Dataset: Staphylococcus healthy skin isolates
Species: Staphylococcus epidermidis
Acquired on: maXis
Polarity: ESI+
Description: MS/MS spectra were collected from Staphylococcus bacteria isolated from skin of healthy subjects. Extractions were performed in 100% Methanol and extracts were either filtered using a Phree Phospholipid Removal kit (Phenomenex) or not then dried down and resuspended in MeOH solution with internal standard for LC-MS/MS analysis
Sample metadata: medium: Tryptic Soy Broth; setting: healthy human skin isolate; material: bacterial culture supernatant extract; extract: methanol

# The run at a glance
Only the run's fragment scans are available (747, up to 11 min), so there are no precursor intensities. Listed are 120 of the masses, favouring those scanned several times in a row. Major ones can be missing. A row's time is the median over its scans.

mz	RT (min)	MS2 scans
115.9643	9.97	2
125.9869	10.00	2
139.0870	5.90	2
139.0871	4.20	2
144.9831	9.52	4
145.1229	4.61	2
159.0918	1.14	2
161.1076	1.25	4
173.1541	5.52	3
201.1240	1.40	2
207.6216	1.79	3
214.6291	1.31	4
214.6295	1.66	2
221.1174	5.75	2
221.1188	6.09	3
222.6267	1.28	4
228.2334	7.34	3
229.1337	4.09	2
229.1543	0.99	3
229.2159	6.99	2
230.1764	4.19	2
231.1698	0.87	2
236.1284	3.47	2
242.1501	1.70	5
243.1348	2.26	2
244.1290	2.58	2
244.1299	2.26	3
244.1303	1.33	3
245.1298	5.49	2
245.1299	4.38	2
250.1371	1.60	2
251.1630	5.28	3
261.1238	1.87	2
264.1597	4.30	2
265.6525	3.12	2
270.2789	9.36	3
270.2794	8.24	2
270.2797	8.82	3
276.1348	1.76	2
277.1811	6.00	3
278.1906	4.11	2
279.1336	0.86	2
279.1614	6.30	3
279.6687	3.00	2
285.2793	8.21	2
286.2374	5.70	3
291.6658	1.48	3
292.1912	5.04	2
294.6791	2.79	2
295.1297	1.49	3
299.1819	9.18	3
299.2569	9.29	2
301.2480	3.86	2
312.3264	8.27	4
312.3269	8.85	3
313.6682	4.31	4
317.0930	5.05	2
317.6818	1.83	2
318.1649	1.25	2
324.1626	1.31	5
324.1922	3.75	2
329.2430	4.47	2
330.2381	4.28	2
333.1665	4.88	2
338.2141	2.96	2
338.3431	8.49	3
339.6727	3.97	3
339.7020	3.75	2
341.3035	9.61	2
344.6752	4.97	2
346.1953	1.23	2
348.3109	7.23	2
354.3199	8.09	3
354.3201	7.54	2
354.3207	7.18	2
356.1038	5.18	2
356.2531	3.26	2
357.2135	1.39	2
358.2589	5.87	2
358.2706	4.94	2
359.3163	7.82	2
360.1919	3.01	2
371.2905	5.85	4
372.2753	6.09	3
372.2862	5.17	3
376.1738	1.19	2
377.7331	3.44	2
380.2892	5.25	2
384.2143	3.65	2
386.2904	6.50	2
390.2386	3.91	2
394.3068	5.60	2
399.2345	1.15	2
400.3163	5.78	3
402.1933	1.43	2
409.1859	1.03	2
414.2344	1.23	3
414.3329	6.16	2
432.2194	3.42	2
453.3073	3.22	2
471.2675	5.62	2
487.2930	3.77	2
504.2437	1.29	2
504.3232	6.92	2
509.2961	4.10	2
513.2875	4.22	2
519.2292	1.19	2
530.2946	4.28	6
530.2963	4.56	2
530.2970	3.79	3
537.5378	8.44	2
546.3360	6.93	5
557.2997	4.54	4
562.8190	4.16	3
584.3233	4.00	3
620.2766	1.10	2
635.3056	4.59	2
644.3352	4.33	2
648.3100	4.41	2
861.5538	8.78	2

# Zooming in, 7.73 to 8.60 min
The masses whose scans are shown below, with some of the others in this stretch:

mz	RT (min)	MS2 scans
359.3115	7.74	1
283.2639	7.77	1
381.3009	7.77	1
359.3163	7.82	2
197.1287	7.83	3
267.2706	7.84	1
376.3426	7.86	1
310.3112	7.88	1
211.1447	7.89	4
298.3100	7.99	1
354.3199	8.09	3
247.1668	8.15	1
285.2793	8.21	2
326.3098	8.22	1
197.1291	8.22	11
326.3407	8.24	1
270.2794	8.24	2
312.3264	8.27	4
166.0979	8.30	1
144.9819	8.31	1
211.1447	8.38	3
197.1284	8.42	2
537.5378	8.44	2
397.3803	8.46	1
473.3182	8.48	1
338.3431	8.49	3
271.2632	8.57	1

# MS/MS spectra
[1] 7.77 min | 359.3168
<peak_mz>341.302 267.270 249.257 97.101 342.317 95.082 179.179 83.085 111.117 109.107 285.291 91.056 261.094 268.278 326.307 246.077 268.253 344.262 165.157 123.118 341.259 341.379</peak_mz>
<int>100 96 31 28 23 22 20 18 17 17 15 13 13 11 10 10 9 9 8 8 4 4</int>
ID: A weak lead: MG 18:0, C21H42O4, [M+H]+. Estimated probability 0.51.
Annotated peaks:
  83.085 = C6H11+
  91.056 = C7H7+
  97.101 = C7H13+
  111.117 = C8H15+
  123.118 = C9H15+
  179.179 = C13H23+
  249.257 = C18H33+
  267.270 = C18H35O+ (C3H8O3 lost)
  341.302 = C21H41O3+ (H2O lost)

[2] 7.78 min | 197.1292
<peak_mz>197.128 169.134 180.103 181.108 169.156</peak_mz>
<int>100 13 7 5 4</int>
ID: Tentative composition C10H17N2O2+. Estimated probability 0.52.
Structure candidates for C10H16N2O2 [M+H]+, most likely first:
  14% CC1(C)NC(=O)C2(C)CCCN2C1=O
  86% something else
Annotated peaks:
  169.134 = C9H17N2O+ (CO lost)
  180.103 = C10H14NO2+ (NH3 lost)
  197.128 = C10H17N2O2+ (precursor)

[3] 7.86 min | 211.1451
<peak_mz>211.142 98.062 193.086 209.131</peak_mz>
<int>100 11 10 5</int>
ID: Tentative composition C11H19N2O2+. A better scan would help confirm this.

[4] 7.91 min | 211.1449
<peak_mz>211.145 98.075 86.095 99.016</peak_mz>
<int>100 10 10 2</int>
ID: Ion formula C11H19N2O2+; adduct and structure open. A better scan would help confirm this.

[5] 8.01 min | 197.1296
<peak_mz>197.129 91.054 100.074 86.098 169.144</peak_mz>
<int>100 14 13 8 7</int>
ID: Tentative composition C10H17N2O2+. A better scan would help confirm this.

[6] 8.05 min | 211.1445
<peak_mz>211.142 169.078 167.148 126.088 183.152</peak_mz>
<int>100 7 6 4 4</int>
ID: Tentative composition C11H19N2O2+.

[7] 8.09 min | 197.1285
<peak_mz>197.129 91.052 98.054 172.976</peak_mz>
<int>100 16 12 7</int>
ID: Tentative composition C10H17N2O2+.

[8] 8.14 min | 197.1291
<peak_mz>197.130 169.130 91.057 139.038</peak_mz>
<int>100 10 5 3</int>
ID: Tentative composition C10H17N2O2+. A better scan would help confirm this.

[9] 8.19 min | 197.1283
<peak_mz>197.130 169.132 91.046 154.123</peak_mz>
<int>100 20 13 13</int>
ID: Tentative composition C10H17N2O2+. Estimated probability 0.52.
Annotated peaks:
  154.123 = C9H16NO+ (HNCO lost)
  169.132 = C9H17N2O+ (CO lost)
  197.130 = C10H17N2O2+ (precursor)

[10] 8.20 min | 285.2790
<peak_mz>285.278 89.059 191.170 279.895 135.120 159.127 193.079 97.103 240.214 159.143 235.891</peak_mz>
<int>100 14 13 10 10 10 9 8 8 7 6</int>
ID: [M+H]+ of C18H36O2; a weak lead is stearic acid, CCCCCCCCCCCCCCCCCC(=O)O or something close to it.

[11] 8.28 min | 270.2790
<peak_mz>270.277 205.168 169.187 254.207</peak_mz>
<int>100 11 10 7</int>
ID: Tentative composition C17H36NO+. A better scan would help confirm this.

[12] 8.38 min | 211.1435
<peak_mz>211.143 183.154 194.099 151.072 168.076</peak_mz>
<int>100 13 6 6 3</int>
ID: Tentative composition C11H19N2O2+.

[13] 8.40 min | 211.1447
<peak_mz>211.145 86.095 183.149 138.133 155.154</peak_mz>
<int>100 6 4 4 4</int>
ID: Ion C11H19N2O2+, likely [M+H]+ of C11H18N2O2; structure open. Estimated probability 0.78. Likely class: Carboxylic acids and derivatives.
Structure candidates for C11H18N2O2 [M+H]+, most likely first:
  36% Cyclo(proline-leucine), CC(C)CC1NC(=O)C2CCCN2C1=O
  64% something else
Annotated peaks:
  86.095 = C5H12N+
  155.154 = C9H19N2+ (C2O2 lost)
  183.149 = C10H19N2O+ (CO lost)
  211.145 = C11H19N2O2+ (precursor)

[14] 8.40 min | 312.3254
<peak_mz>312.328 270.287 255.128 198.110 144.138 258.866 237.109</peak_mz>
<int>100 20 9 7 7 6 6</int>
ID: Tentative composition C20H42NO+. A better scan would help confirm this.

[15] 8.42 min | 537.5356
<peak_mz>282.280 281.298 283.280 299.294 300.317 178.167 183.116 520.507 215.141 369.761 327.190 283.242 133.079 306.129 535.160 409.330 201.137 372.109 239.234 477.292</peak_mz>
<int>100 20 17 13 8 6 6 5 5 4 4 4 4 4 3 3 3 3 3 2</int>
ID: [M+H]+ of C34H68N2O2; a weak lead is N-[2-(hexadecanoylamino)ethyl]hexadecanamide, CCCCCCCCCCCCCCCC(=O)NCCNC(=O)CCCCCCCCCCCCCCC or something close to it. Estimated probability 0.62. Likely class: Fatty Acyls.
Annotated peaks:
  281.298 = C18H37N2+
  282.280 = C18H36NO+
  299.294 = C19H39O2+
  520.507 = C34H66NO2+ (NH3 lost)

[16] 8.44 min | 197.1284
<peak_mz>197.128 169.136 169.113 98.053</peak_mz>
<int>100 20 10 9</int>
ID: Tentative composition C10H17N2O2+. A better scan would help confirm this.

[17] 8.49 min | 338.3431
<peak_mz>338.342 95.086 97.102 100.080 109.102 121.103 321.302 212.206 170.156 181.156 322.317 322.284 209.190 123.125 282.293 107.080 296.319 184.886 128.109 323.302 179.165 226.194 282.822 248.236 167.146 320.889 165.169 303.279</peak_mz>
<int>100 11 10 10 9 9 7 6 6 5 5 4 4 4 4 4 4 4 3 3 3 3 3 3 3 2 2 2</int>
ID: Ion formula C22H44NO+; adduct and structure open. A better scan would help confirm this.

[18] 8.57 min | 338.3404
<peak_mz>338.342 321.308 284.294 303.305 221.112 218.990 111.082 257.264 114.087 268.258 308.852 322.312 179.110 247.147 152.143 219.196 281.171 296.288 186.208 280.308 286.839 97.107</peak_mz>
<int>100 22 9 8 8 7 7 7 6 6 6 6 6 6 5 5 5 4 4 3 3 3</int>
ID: Tentative composition C22H44NO+. A better scan would help confirm this.

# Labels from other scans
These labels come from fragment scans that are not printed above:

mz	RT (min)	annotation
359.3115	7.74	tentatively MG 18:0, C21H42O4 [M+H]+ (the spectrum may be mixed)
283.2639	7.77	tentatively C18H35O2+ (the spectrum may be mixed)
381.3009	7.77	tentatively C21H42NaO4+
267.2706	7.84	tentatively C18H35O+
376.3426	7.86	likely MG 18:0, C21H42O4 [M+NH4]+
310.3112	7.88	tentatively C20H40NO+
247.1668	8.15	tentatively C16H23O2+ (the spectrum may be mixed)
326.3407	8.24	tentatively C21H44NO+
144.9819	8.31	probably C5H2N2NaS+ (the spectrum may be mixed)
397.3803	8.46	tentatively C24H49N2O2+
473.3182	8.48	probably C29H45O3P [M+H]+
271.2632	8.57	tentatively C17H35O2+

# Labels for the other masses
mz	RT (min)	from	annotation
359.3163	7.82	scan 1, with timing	probably [M+H]+ of the molecule that gives 376.3426 (likely MG 18:0)
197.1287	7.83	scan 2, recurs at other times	tentatively C10H17N2O2+ (perhaps background, or a peak's tail)
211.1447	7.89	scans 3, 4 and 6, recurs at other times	tentatively C11H19N2O2+ (perhaps background, or a peak's tail)
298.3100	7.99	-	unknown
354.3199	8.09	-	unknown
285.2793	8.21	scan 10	tentatively stearic acid or an isomer, C18H36O2 [M+H]+
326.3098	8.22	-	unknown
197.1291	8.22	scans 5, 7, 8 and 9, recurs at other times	tentatively C10H17N2O2+ (perhaps background, or a peak's tail)
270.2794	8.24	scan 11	tentatively C17H36NO+
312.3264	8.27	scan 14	tentatively C20H42NO+
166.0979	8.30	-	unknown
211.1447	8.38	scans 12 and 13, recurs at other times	probably C11H18N2O2 [M+H]+ (perhaps background, or a peak's tail)
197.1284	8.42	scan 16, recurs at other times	tentatively C10H17N2O2+ (perhaps background, or a peak's tail)
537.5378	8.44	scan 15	tentatively N-[2-(hexadecanoylamino)ethyl]hexadecanamide or an isomer, C34H68N2O2 [M+H]+, usually a lab contaminant
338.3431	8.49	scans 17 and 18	probably C22H44NO+

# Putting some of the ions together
- At 7.86 min, 2 masses probably come from one molecule, likely MG 18:0 (C21H42O4): 376.3426 [M+NH4]+ and 359.3163 [M+H]+.